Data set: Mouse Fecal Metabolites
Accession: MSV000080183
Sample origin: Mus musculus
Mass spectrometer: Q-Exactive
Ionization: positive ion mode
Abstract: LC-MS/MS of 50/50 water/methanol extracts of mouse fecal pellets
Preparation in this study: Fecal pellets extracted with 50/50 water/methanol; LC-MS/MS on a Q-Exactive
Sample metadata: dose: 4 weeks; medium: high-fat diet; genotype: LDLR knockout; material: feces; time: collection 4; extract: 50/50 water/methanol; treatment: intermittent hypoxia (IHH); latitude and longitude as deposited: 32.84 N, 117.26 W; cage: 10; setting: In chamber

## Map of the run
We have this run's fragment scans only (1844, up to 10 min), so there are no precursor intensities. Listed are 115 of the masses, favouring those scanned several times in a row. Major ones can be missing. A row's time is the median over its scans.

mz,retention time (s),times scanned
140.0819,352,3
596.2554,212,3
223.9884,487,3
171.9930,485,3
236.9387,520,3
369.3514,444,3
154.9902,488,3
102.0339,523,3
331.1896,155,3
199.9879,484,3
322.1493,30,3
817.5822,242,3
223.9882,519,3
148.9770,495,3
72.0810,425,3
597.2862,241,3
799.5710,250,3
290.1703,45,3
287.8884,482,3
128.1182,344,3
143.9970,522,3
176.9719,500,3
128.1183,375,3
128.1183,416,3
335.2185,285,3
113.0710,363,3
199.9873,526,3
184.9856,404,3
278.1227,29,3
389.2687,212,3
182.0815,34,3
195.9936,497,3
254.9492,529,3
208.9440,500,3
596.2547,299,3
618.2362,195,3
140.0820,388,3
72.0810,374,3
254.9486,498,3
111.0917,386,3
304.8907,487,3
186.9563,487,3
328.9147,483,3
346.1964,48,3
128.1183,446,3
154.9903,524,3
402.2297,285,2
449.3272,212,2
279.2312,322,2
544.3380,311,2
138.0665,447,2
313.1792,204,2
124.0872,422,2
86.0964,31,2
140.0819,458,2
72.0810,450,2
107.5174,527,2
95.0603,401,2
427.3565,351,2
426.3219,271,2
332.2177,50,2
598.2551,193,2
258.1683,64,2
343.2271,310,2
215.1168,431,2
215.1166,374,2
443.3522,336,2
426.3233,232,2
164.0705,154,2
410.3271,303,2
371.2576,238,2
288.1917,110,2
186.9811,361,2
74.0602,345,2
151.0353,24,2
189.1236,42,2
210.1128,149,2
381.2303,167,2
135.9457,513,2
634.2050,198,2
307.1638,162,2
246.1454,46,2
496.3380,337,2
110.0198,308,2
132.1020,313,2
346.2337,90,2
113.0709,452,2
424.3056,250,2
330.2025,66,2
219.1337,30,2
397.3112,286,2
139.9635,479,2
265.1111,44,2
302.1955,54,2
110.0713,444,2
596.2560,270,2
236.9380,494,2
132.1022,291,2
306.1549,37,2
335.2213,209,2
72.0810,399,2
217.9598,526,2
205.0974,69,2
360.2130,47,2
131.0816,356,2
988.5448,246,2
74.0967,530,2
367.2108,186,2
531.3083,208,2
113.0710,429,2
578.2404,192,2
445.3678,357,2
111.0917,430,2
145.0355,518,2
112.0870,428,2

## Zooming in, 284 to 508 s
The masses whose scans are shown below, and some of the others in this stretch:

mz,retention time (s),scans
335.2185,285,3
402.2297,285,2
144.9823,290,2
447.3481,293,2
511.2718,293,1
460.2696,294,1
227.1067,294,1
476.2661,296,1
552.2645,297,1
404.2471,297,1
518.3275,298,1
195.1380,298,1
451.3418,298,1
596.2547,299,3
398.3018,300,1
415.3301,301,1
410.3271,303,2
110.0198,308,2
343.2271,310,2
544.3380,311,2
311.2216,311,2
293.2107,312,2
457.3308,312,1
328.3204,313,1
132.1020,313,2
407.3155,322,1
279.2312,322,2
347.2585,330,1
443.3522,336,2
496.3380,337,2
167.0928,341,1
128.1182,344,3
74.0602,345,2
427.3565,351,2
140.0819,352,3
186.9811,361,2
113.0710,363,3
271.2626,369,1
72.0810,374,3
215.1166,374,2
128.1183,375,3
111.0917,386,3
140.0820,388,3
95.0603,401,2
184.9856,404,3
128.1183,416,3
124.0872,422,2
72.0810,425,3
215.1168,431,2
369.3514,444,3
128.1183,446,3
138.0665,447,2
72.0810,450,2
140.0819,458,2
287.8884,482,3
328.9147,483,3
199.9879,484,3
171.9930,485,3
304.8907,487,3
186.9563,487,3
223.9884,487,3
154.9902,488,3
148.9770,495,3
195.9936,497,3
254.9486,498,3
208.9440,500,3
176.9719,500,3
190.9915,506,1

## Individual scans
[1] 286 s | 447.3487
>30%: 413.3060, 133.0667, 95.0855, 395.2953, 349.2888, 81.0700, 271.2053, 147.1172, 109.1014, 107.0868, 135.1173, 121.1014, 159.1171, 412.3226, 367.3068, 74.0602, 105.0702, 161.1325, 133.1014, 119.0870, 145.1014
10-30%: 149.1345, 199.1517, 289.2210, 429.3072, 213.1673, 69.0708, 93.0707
Ion formula probably C28H47O4+. Estimated probability 0.75.
Peaks:
  m/z 413.3060 C27H41O3+
  m/z 395.2953 C27H39O2+
  m/z 349.2888 C26H37+
  m/z 271.2053 C19H27O+ (C9H20O3 lost)
  m/z 161.1325 C12H17+
  m/z 159.1171 C12H15+
  m/z 147.1172 C11H15+
  m/z 145.1014 C11H13+
  m/z 135.1173 C10H15+
  m/z 133.1014 C10H13+
  m/z 121.1014 C9H13+
  m/z 109.1014 C8H13+
  m/z 105.0702 C8H9+
  m/z 95.0855 C7H11+
  m/z 93.0707 C7H9+
  m/z 81.0700 C6H9+
  m/z 69.0708 C5H9+

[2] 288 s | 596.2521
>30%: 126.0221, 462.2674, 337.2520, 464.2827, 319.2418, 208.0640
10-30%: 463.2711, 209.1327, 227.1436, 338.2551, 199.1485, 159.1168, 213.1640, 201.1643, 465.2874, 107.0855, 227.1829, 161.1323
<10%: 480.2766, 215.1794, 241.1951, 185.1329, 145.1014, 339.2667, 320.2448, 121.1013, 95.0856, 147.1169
[M+H]+ of C26H45NO10S2; a weak lead is 3-Sulfocholyltaurine, CC(CCC(=O)NCCS(=O)(=O)O)C1CCC2C3C(O)CC4CC(OS(=O)(=O)O)CCC4(C)C3CC(O)C12C or something close to it. Estimated probability 0.52. Class: Steroids and steroid derivatives.
Peaks:
  m/z 464.2827 C22H42NO9+ (C4H4OS2 lost)
  m/z 462.2674 C22H40NO9+ (C4H6OS2 lost)
  m/z 339.2667 C24H35O+
  m/z 337.2520 C24H33O+
  m/z 319.2418 C24H31+
  m/z 241.1951 C18H25+
  m/z 227.1829 C14H27S+
  m/z 227.1436 C16H19O+
  m/z 215.1794 C16H23+
  m/z 213.1640 C16H21+
  m/z 209.1327 C16H17+
  m/z 208.0640 C7H14NO4S+
  m/z 201.1643 C15H21+
  m/z 199.1485 C15H19+
  m/z 185.1329 C14H17+
  m/z 161.1323 C12H17+
  m/z 159.1168 C12H15+
  m/z 147.1169 C11H15+
  m/z 145.1014 C11H13+
  m/z 126.0221 C2H8NO3S+
  m/z 121.1013 C9H13+
  m/z 107.0855 C8H11+
  m/z 95.0856 C7H11+
Chance of each structure for C26H45NO10S2 [M+H]+:
  3-Sulfocholyltaurine, CC(CCC(=O)NCCS(=O)(=O)O)C1CCC2C3C(O)CC4CC(OS(=O)(=O)O)CCC4(C)C3CC(O)C12C: 0.18
  CC(CCC(=O)NCCS(=O)(=O)O)C1CCC2C3C(OS(=O)(=O)O)CC4CC(O)CCC4(C)C3CC(O)C12C: 0.09
  CC(CCC(=O)NCCS(=O)(=O)O)C1CCC2C3C(OS(=O)(=O)O)C(O)C4CC(O)CCC4(C)C3CCC12C: 0.05
  not listed: 0.68

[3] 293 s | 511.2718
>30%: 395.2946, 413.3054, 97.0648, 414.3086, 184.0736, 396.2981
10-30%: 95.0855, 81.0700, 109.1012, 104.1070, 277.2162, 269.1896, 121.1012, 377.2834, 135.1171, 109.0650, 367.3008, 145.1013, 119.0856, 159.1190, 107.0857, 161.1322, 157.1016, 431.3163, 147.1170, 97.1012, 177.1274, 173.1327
Mass differences fit SO3 to 431.3163. Small ions: 173.1327 C13H17+, 161.1322 C12H17+, 157.1016 C12H13+, 147.1170 C11H15+, 145.1013 C11H13+, 135.1171 C10H15+, 121.1012 C9H13+, 119.0856 C9H11+, 109.1012 C8H13+, 109.0650 C7H9O+, 107.0857 C8H11+, 104.1070 C5H14NO+, 97.1012 C7H13+, 95.0855 C7H11+, 81.0700 C6H9+. Often a marker: 104.1070 (choline); isomers are possible.

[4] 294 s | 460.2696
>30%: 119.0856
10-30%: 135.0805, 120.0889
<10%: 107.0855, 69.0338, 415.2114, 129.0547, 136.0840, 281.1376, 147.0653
Small ions: 119.0856 C9H11+. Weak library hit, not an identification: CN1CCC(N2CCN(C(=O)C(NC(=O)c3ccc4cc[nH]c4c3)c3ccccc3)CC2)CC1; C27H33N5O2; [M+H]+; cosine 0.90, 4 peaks.

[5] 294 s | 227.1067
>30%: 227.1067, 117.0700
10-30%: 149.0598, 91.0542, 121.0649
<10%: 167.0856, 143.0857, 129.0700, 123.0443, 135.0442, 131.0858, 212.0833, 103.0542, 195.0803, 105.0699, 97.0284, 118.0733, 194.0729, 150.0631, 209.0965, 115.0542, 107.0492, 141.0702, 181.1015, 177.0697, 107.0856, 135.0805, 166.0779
Tentatively Pinosylvin methyl ether, COc1cc(O)cc(C=Cc2ccccc2)c1 (C15H14O2, [M+H]+). Estimated probability 0.65. Class: Stilbenes.
Peaks:
  m/z 227.1067 C15H15O2+ (precursor)
  m/z 212.0833 C14H12O2+•
  m/z 209.0965 C15H13O+ (H2O lost)
  m/z 195.0803 C14H11O+ (CH4O lost)
  m/z 194.0729 C14H10O+•
  m/z 181.1015 C14H13+ (CH2O2 lost)
  m/z 177.0697 C14H9+
  m/z 167.0856 C13H11+ (C2H4O2 lost)
  m/z 149.0598 C9H9O2+ (C6H6 lost)
  m/z 143.0857 C11H11+ (C4H4O2 lost)
  m/z 141.0702 C11H9+ (C4H6O2 lost)
  m/z 135.0805 C9H11O+ (C6H4O lost)
  m/z 135.0442 C8H7O2+ (C7H8 lost)
  m/z 131.0858 C10H11+ (C5H4O2 lost)
  m/z 129.0700 C10H9+ (C5H6O2 lost)
  m/z 123.0443 C7H7O2+ (C8H8 lost)
  m/z 121.0649 C8H9O+ (C7H6O lost)
  m/z 117.0700 C9H9+ (C6H6O2 lost)
  m/z 115.0542 C9H7+ (C6H8O2 lost)
  m/z 107.0856 C8H11+ (C7H4O2 lost)
  m/z 107.0492 C7H7O+ (C8H8O lost)
  m/z 105.0699 C8H9+ (C7H6O2 lost)
  m/z 103.0542 C8H7+ (C7H8O2 lost)
  m/z 97.0284 C5H5O2+ (C10H10 lost)
  m/z 91.0542 C7H7+ (C8H8O2 lost)
Chance of each structure for C15H14O2 [M+H]+:
  Pinosylvin methyl ether, COc1cc(O)cc(C=Cc2ccccc2)c1: 0.65
  C=C1C(OC)=CC(=O)C1C=Cc1ccccc1: 0.04
  5-methoxy-2-[(E)-2-phenylethenyl]phenol, COc1ccc(C=Cc2ccccc2)c(O)c1: 0.03
  not listed: 0.28

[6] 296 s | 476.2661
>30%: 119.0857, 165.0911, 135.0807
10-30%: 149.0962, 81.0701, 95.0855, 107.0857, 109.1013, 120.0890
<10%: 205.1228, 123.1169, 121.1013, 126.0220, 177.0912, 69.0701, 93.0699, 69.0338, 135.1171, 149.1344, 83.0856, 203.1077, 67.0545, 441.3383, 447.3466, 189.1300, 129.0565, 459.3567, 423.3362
Small ions: 135.0807 C9H11O+, 123.1169 C9H15+, 121.1013 C9H13+, 119.0857 C9H11+, 109.1013 C8H13+, 107.0857 C8H11+, 95.0855 C7H11+, 93.0699 C7H9+, 81.0701 C6H9+, 69.0701 C5H9+, 69.0338 C4H5O+. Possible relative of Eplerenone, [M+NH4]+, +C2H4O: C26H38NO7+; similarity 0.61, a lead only.

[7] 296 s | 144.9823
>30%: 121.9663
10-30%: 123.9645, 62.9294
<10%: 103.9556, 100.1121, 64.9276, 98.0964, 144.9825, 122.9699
Likely inorganic or metal-containing ion. Estimated probability 0.80.

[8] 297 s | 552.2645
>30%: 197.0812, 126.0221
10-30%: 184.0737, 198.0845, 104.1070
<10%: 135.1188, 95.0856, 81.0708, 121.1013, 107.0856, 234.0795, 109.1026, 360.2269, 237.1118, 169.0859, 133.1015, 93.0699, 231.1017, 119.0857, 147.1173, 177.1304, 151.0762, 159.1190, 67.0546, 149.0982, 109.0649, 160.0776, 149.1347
Ion formula probably C24H42NO13+. This spectrum alone may not be enough to confirm it. Estimated probability 0.59.
Peaks:
  m/z 237.1118 C13H17O4+
  m/z 231.1017 C14H15O3+
  m/z 197.0812 C10H13O4+
  m/z 169.0859 C9H13O3+
  m/z 151.0762 C9H11O2+
  m/z 147.1173 C11H15+
  m/z 133.1015 C10H13+
  m/z 121.1013 C9H13+
  m/z 119.0857 C9H11+
  m/z 107.0856 C8H11+
  m/z 95.0856 C7H11+
  m/z 93.0699 C7H9+
  m/z 81.0708 C6H9+

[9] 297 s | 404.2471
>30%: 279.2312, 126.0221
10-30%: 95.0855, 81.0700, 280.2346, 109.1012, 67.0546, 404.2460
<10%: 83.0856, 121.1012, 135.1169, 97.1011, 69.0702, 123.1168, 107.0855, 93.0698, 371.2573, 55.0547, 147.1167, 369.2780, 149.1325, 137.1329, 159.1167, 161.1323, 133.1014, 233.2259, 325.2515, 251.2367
A weak lead: FA 18:2;O amide of taurine, C20H37NO5S, [M+H]+. Estimated probability 0.68.
Peaks:
  m/z 404.2460 C20H38NO5S+ (precursor)
  m/z 279.2312 C18H31O2+ (C2H7NO3S lost)
  m/z 159.1167 C12H15+
  m/z 149.1325 C11H17+
  m/z 147.1167 C11H15+
  m/z 137.1329 C10H17+
  m/z 135.1169 C10H15+
  m/z 126.0221 C2H8NO3S+
  m/z 123.1168 C9H15+
  m/z 121.1012 C9H13+
  m/z 109.1012 C8H13+
  m/z 107.0855 C8H11+
  m/z 97.1011 C7H13+
  m/z 95.0855 C7H11+
  m/z 93.0698 C7H9+
  m/z 83.0856 C6H11+
  m/z 81.0700 C6H9+
  m/z 69.0702 C5H9+
  m/z 67.0546 C5H7+
  m/z 55.0547 C4H7+

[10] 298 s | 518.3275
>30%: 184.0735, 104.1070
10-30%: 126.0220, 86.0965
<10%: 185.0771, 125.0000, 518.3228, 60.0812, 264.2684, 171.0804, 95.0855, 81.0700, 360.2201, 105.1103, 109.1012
Ion C26H49NO7P+, likely [M+H]+ of C26H48NO7P; structure open. Estimated probability 0.87. Class: Glycerophospholipids.
Peaks:
  m/z 518.3228 C26H49NO7P+ (precursor)
  m/z 184.0735 C5H15NO4P+
  m/z 125.0000 C2H6O4P+
  m/z 104.1070 C5H14NO+
  m/z 86.0965 C5H12N+

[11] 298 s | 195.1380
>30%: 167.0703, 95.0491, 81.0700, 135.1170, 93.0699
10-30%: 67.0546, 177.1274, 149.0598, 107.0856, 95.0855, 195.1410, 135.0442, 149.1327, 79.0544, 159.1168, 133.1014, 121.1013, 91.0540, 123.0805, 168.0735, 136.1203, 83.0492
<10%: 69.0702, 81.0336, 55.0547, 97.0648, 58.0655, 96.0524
Composition C12H19O2+; not identified further. Estimated probability 1.00.
Peaks:
  m/z 177.1274 C12H17O+ (H2O lost)
  m/z 159.1168 C12H15+ (2 H2O lost)
  m/z 149.1327 C11H17+ (CH2O2 lost)
  m/z 135.1170 C10H15+ (C2H4O2 lost)
  m/z 133.1014 C10H13+ (C2H6O2 lost)
  m/z 123.0805 C8H11O+ (C4H8O lost)
  m/z 121.1013 C9H13+ (C3H6O2 lost)
  m/z 107.0856 C8H11+ (C4H8O2 lost)
  m/z 97.0648 C6H9O+ (C6H10O lost)
  m/z 95.0855 C7H11+ (C5H8O2 lost)
  m/z 95.0491 C6H7O+ (C6H12O lost)
  m/z 93.0699 C7H9+ (C5H10O2 lost)
  m/z 91.0540 C7H7+ (C5H12O2 lost)
  m/z 83.0492 C5H7O+ (C7H12O lost)
  m/z 81.0700 C6H9+ (C6H10O2 lost)
  m/z 81.0336 C5H5O+ (C7H14O lost)
  m/z 79.0544 C6H7+ (C6H12O2 lost)
  m/z 69.0702 C5H9+ (C7H10O2 lost)
  m/z 67.0546 C5H7+ (C7H12O2 lost)
  m/z 55.0547 C4H7+ (C8H12O2 lost)

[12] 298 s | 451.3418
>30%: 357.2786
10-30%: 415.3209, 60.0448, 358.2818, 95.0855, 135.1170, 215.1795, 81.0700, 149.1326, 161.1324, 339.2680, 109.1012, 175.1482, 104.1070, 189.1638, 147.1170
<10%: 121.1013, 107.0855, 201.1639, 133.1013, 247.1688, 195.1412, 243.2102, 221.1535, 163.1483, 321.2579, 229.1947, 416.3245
[M+H]+ of C27H46O5; a weak lead is CC(CCC(=O)OCCCO)C1CCC2C3C(O)CC4CC(O)CCC4(C)C3CCC12C or something close to it. Estimated probability 0.56.
Peaks:
  m/z 415.3209 C27H43O3+ (2 H2O lost)
  m/z 357.2786 C24H37O2+
  m/z 339.2680 C24H35O+
  m/z 321.2579 C24H33+
  m/z 247.1688 C16H23O2+
  m/z 243.2102 C18H27+
  m/z 229.1947 C17H25+
  m/z 221.1535 C14H21O2+
  m/z 215.1795 C16H23+
  m/z 201.1639 C15H21+
  m/z 189.1638 C14H21+
  m/z 175.1482 C13H19+
  m/z 163.1483 C12H19+
  m/z 161.1324 C12H17+
  m/z 149.1326 C11H17+
  m/z 147.1170 C11H15+
  m/z 135.1170 C10H15+
  m/z 133.1013 C10H13+
  m/z 121.1013 C9H13+
  m/z 109.1012 C8H13+
  m/z 107.0855 C8H11+
  m/z 95.0855 C7H11+
  m/z 81.0700 C6H9+

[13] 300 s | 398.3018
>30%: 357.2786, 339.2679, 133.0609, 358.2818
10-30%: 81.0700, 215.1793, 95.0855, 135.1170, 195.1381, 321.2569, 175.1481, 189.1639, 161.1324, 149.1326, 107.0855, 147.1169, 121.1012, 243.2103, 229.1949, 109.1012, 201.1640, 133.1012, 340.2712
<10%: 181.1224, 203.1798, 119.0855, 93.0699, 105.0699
Ion formula probably C26H40NO2+. Estimated probability 0.65.
Peaks:
  m/z 357.2786 C24H37O2+ (C2H3N lost)
  m/z 339.2679 C24H35O+ (C2H5NO lost)
  m/z 321.2569 C24H33+ (C2H7NO2 lost)
  m/z 243.2103 C18H27+ (C8H13NO2 lost)
  m/z 229.1949 C17H25+ (C9H15NO2 lost)
  m/z 215.1793 C16H23+ (C10H17NO2 lost)
  m/z 203.1798 C15H23+ (C11H17NO2 lost)
  m/z 201.1640 C15H21+ (C11H19NO2 lost)
  m/z 195.1381 C12H19O2+
  m/z 189.1639 C14H21+
  m/z 181.1224 C11H17O2+
  m/z 175.1481 C13H19+
  m/z 161.1324 C12H17+
  m/z 149.1326 C11H17+
  m/z 147.1169 C11H15+
  m/z 135.1170 C10H15+
  m/z 133.1012 C10H13+
  m/z 121.1012 C9H13+
  m/z 119.0855 C9H11+
  m/z 109.1012 C8H13+
  m/z 107.0855 C8H11+
  m/z 105.0699 C8H9+
  m/z 95.0855 C7H11+
  m/z 93.0699 C7H9+
  m/z 81.0700 C6H9+
Chance of each structure for C26H43NO4 [M+H-2H2O]+:
  CC(=O)NC1CC2CC(O)CCC2(C)C2CCC3(C)C(C(C)CCC(=O)O)CCC3C12: 0.10
  CC(=O)NC1CCC2(C)C(C1)CC(O)C1C2CCC2(C)C(C(C)CCC(=O)O)CCC12 (in silico): 0.07
  not listed: 0.83

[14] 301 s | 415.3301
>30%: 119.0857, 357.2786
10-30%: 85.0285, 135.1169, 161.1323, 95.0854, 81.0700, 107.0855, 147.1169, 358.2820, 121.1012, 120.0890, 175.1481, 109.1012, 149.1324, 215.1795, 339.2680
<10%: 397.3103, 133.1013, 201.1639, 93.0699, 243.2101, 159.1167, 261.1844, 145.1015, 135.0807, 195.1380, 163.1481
Small ions: 163.1481 C12H19+, 161.1323 C12H17+, 159.1167 C12H15+, 149.1324 C11H17+, 147.1169 C11H15+, 145.1015 C11H13+, 135.1169 C10H15+, 135.0807 C9H11O+, 133.1013 C10H13+, 121.1012 C9H13+, 119.0857 C9H11+, 109.1012 C8H13+, 107.0855 C8H11+, 95.0854 C7H11+, 93.0699 C7H9+, 85.0285 C4H5O2+, 81.0700 C6H9+. Ranked ion formulas (unconfirmed): C26H43N2O2+, score 0.19.

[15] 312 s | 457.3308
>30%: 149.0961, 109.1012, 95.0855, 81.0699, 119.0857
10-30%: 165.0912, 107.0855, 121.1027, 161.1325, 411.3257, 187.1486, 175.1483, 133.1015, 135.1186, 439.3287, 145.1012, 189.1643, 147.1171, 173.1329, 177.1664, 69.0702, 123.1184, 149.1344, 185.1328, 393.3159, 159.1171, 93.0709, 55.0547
Level 3: related to the [M+H]+ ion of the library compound, CC(=CCCC(C)C1CCC2(C)C3=CCC4C(C)(C)C(=O)CCC4(C)C3CCC12C)C(=O)O, with +O -CH2 (+1.9793 Da). Ion C29H45O4+, neutral C29H44O4. Treat the relationship as a lead only.
Peaks:
  m/z 189.1643 C14H21+
  m/z 187.1486 C14H19+
  m/z 175.1483 C13H19+
  m/z 173.1329 C13H17+
  m/z 161.1325 C12H17+
  m/z 159.1171 C12H15+
  m/z 149.0961 C10H13O+
  m/z 147.1171 C11H15+
  m/z 145.1012 C11H13+
  m/z 133.1015 C10H13+
  m/z 119.0857 C9H11+
  m/z 109.1012 C8H13+
  m/z 107.0855 C8H11+
  m/z 95.0855 C7H11+
  m/z 93.0709 C7H9+
  m/z 81.0699 C6H9+
  m/z 69.0702 C5H9+
  m/z 55.0547 C4H7+

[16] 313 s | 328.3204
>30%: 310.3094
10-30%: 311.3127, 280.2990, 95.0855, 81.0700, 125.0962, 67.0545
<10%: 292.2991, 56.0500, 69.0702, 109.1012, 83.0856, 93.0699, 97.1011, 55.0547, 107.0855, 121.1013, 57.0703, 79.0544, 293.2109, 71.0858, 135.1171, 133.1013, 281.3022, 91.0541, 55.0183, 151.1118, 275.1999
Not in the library, but it fragments like SPB 17:1;O2 offset by +42.0470 = +C3H6. That gives C20H41NO2 ([M+H]+). The scaffold is a hypothesis.
Peaks:
  m/z 310.3094 C20H40NO+ (H2O lost)
  m/z 292.2991 C20H38N+ (2 H2O lost)
  m/z 280.2990 C19H38N+ (CH4O2 lost)
  m/z 135.1171 C10H15+
  m/z 133.1013 C10H13+
  m/z 125.0962 C8H13O+
  m/z 121.1013 C9H13+
  m/z 109.1012 C8H13+
  m/z 107.0855 C8H11+
  m/z 97.1011 C7H13+
  m/z 95.0855 C7H11+
  m/z 93.0699 C7H9+
  m/z 91.0541 C7H7+
  m/z 83.0856 C6H11+
  m/z 81.0700 C6H9+
  m/z 79.0544 C6H7+
  m/z 71.0858 C5H11+
  m/z 69.0702 C5H9+
  m/z 67.0545 C5H7+
  m/z 57.0703 C4H9+
  m/z 56.0500 C3H6N+
  m/z 55.0547 C4H7+

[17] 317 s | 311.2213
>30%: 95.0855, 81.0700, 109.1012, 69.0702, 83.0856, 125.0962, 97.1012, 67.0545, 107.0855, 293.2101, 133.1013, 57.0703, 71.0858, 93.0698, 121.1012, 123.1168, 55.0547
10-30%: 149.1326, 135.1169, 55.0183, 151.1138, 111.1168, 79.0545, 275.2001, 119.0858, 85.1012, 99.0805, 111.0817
Ion formula probably C16H32NaO4+. Estimated probability 0.50.
Peaks:
  m/z 293.2101 C16H30NaO3+ (H2O lost)
  m/z 149.1326 C11H17+
  m/z 135.1169 C10H15+
  m/z 133.1013 C10H13+
  m/z 125.0962 C8H13O+
  m/z 123.1168 C9H15+
  m/z 121.1012 C9H13+
  m/z 119.0858 C9H11+
  m/z 111.1168 C8H15+
  m/z 109.1012 C8H13+
  m/z 107.0855 C8H11+
  m/z 99.0805 C6H11O+
  m/z 97.1012 C7H13+
  m/z 95.0855 C7H11+
  m/z 93.0698 C7H9+
  m/z 85.1012 C6H13+
  m/z 83.0856 C6H11+
  m/z 81.0700 C6H9+
  m/z 79.0545 C6H7+
  m/z 71.0858 C5H11+
  m/z 69.0702 C5H9+
  m/z 67.0545 C5H7+
  m/z 57.0703 C4H9+
  m/z 55.0547 C4H7+
  m/z 55.0183 C3H3O+

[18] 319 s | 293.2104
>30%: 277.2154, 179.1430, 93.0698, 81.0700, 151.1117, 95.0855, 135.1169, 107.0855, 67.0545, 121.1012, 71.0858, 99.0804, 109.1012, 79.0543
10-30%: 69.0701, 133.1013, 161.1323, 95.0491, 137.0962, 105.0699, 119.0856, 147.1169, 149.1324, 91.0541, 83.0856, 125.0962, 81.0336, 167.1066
Composition C18H29O3+; not identified further. This scan alone may not settle the call. Estimated probability 0.93.
Peaks:
  m/z 179.1430 C12H19O+ (C6H10O2 lost)
  m/z 167.1066 C10H15O2+ (C8H14O lost)
  m/z 161.1323 C12H17+ (C6H12O3 lost)
  m/z 151.1117 C10H15O+ (C8H14O2 lost)
  m/z 149.1324 C11H17+ (C7H12O3 lost)
  m/z 147.1169 C11H15+ (C7H14O3 lost)
  m/z 137.0962 C9H13O+ (C9H16O2 lost)
  m/z 135.1169 C10H15+ (C8H14O3 lost)
  m/z 133.1013 C10H13+ (C8H16O3 lost)
  m/z 125.0962 C8H13O+ (C10H16O2 lost)
  m/z 121.1012 C9H13+ (C9H16O3 lost)
  m/z 119.0856 C9H11+ (C9H18O3 lost)
  m/z 109.1012 C8H13+ (C10H16O3 lost)
  m/z 107.0855 C8H11+ (C10H18O3 lost)
  m/z 105.0699 C8H9+ (C10H20O3 lost)
  m/z 99.0804 C6H11O+ (C12H18O2 lost)
  m/z 95.0855 C7H11+ (C11H18O3 lost)
  m/z 95.0491 C6H7O+ (C12H22O2 lost)
  m/z 93.0698 C7H9+
  m/z 91.0541 C7H7+
  m/z 83.0856 C6H11+
  m/z 81.0700 C6H9+
  m/z 81.0336 C5H5O+
  m/z 79.0543 C6H7+
  m/z 71.0858 C5H11+
  m/z 69.0701 C5H9+
  m/z 67.0545 C5H7+

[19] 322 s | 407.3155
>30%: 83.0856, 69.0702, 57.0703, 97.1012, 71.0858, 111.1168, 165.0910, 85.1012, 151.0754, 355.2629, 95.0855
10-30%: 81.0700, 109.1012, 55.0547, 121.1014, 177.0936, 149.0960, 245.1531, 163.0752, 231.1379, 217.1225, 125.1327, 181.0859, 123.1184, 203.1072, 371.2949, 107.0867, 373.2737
Ion formula probably C25H43O4+. Estimated probability 0.69.
Peaks:
  m/z 373.2737 C24H37O3+
  m/z 371.2949 C25H39O2+ (2 H2O lost)
  m/z 355.2629 C24H35O2+
  m/z 217.1225 C14H17O2+
  m/z 203.1072 C13H15O2+
  m/z 181.0859 C10H13O3+
  m/z 165.0910 C10H13O2+
  m/z 163.0752 C10H11O2+
  m/z 151.0754 C9H11O2+
  m/z 149.0960 C10H13O+
  m/z 125.1327 C9H17+
  m/z 121.1014 C9H13+
  m/z 111.1168 C8H15+
  m/z 109.1012 C8H13+
  m/z 97.1012 C7H13+
  m/z 95.0855 C7H11+
  m/z 85.1012 C6H13+
  m/z 83.0856 C6H11+
  m/z 81.0700 C6H9+
  m/z 71.0858 C5H11+
  m/z 69.0702 C5H9+
  m/z 57.0703 C4H9+
  m/z 55.0547 C4H7+

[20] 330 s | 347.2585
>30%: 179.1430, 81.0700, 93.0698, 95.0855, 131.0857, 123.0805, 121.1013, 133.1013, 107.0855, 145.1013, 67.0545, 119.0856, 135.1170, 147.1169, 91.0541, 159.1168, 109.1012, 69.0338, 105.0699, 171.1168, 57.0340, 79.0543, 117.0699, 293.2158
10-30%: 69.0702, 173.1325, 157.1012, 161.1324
Composition C22H35O3+; not identified further. Estimated probability 1.00.
Peaks:
  m/z 179.1430 C12H19O+ (C10H16O2 lost)
  m/z 173.1325 C13H17+ (C9H18O3 lost)
  m/z 171.1168 C13H15+ (C9H20O3 lost)
  m/z 161.1324 C12H17+ (C10H18O3 lost)
  m/z 159.1168 C12H15+ (C10H20O3 lost)
  m/z 157.1012 C12H13+ (C10H22O3 lost)
  m/z 147.1169 C11H15+
  m/z 145.1013 C11H13+
  m/z 135.1170 C10H15+
  m/z 133.1013 C10H13+
  m/z 131.0857 C10H11+
  m/z 123.0805 C8H11O+
  m/z 121.1013 C9H13+
  m/z 119.0856 C9H11+
  m/z 117.0699 C9H9+
  m/z 109.1012 C8H13+
  m/z 107.0855 C8H11+
  m/z 105.0699 C8H9+
  m/z 95.0855 C7H11+
  m/z 93.0698 C7H9+
  m/z 91.0541 C7H7+
  m/z 81.0700 C6H9+
  m/z 79.0543 C6H7+
  m/z 69.0702 C5H9+
  m/z 69.0338 C4H5O+
  m/z 67.0545 C5H7+
  m/z 57.0340 C3H5O+

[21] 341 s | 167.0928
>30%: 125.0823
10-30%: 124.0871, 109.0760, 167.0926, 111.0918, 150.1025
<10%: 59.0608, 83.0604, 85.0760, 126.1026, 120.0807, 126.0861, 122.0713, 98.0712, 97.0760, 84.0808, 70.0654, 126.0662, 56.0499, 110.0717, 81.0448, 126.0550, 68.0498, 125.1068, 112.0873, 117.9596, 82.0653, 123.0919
Ion C7H11N4O+, likely [M+H]+ of C7H10N4O; structure open. Estimated probability 0.89. Class: Organonitrogen compounds.
Peaks:
  m/z 167.0926 C7H11N4O+ (precursor)
  m/z 125.0823 C5H9N4+ (C2H2O lost)
  m/z 124.0871 C6H10N3+ (HNCO lost)
  m/z 122.0713 C6H8N3+ (CH3NO lost)
  m/z 111.0918 C6H11N2+ (CN2O lost)
  m/z 109.0760 C6H9N2+ (CH2N2O lost)
  m/z 98.0712 C4H8N3+ (C3H3NO lost)
  m/z 97.0760 C5H9N2+ (C2H2N2O lost)
  m/z 85.0760 C4H9N2+ (C3H2N2O lost)
  m/z 84.0808 C5H10N+ (C2HN3O lost)
  m/z 83.0604 C4H7N2+ (C3H4N2O lost)
  m/z 59.0608 C2H7N2+ (C5H4N2O lost)
Chance of each structure for C7H10N4O [M+H]+:
  CC(=O)Nc1nc(C)nc(C)n1 (in silico): 0.09
  CC(=O)Nc1nnc(C)c(C)n1 (in silico): 0.05
  N-(4-amino-2-methylpyrimidin-5-yl)acetamide, CC(=O)Nc1cnc(C)nc1N: 0.04
  not listed: 0.82

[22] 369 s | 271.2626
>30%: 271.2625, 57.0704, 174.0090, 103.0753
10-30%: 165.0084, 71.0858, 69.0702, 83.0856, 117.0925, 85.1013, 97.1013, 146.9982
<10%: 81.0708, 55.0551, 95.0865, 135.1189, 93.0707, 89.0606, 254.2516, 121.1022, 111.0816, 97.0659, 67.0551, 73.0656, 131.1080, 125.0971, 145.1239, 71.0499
Ion C17H35O2+, likely [M+H]+ of C17H34O2; structure open. Estimated probability 0.96. Class: Fatty Acyls.
Peaks:
  m/z 271.2625 C17H35O2+ (precursor)
  m/z 103.0753 C5H11O2+ (C12H24 lost)
  m/z 97.1013 C7H13+ (C10H22O2 lost)
  m/z 95.0865 C7H11+
  m/z 93.0707 C7H9+
  m/z 85.1013 C6H13+ (C11H22O2 lost)
  m/z 83.0856 C6H11+ (C11H24O2 lost)
  m/z 81.0708 C6H9+
  m/z 73.0656 C4H9O+ (C13H26O lost)
  m/z 71.0858 C5H11+
  m/z 71.0499 C4H7O+
  m/z 69.0702 C5H9+
  m/z 67.0551 C5H7+
  m/z 57.0704 C4H9+
  m/z 55.0551 C4H7+
Chance of each structure for C17H34O2 [M+H]+:
  Methyl hexadecanoate, CCCCCCCCCCCCCCCC(=O)OC: 0.37
  not listed: 0.63

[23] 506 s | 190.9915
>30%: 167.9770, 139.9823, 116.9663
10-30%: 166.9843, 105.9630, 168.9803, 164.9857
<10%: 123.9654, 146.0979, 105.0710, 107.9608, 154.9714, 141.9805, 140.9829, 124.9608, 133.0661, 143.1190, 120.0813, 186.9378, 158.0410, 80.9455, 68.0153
Likely inorganic or metal-containing ion. Estimated probability 0.80.

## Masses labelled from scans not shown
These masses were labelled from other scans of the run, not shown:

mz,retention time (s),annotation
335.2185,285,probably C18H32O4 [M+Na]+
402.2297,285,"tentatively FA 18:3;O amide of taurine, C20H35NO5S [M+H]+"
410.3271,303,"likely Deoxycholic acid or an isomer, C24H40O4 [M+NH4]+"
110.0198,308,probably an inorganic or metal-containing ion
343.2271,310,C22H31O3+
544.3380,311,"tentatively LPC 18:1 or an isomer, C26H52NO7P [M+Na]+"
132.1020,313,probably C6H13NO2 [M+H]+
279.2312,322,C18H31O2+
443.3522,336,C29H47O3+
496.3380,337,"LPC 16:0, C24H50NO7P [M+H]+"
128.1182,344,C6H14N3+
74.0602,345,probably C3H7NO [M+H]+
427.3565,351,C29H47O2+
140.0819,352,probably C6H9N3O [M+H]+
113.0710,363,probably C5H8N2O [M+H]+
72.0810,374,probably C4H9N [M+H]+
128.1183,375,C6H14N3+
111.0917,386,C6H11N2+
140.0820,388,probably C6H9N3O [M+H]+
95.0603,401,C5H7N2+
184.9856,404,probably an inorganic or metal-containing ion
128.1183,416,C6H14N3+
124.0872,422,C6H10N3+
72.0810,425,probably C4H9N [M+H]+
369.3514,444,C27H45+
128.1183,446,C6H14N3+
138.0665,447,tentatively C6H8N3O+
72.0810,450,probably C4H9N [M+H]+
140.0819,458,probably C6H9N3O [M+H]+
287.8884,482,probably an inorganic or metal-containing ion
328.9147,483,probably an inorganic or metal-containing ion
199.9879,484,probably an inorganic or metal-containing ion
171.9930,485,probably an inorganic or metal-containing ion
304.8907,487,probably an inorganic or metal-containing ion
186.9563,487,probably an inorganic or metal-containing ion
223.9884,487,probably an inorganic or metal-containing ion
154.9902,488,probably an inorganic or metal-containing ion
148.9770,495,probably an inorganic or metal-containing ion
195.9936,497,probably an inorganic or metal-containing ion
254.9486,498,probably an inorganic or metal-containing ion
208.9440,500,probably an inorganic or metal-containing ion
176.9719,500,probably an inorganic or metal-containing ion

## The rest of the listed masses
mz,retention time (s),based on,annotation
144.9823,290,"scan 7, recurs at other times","probably an inorganic or metal-containing ion (perhaps background, or a peak's tail)"
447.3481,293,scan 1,tentatively C28H47O4+
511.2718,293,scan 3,no label
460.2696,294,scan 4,no label
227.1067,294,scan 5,"tentatively Pinosylvin methyl ether, C15H14O2 [M+H]+"
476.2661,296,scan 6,no label
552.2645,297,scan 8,tentatively C24H42NO13+
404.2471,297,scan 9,"tentatively FA 18:2;O amide of taurine, C20H37NO5S [M+H]+"
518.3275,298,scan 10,probably C26H48NO7P [M+H]+
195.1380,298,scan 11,C12H19O2+
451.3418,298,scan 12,"tentatively CC(CCC(=O)OCCCO)C1CCC2C3C(O)CC4CC(O)CCC4(C)C3CCC12C or an isomer, C27H46O5 [M+H]+"
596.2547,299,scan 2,"tentatively 3-Sulfocholyltaurine or an isomer, C26H45NO10S2 [M+H]+"
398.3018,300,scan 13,tentatively C26H40NO2+
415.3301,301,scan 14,no label
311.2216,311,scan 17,tentatively C16H32NaO4+
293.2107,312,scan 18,probably C18H29O3+
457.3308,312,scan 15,probably C29H44O4 [M+H]+
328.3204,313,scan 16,probably C20H41NO2 [M+H]+
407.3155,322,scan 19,tentatively C25H43O4+
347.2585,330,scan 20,C22H35O3+
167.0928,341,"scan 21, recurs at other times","probably C7H10N4O [M+H]+ (perhaps background, or a peak's tail)"
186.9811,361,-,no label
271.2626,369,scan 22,probably C17H34O2 [M+H]+
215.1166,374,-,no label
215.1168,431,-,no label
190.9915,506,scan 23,probably an inorganic or metal-containing ion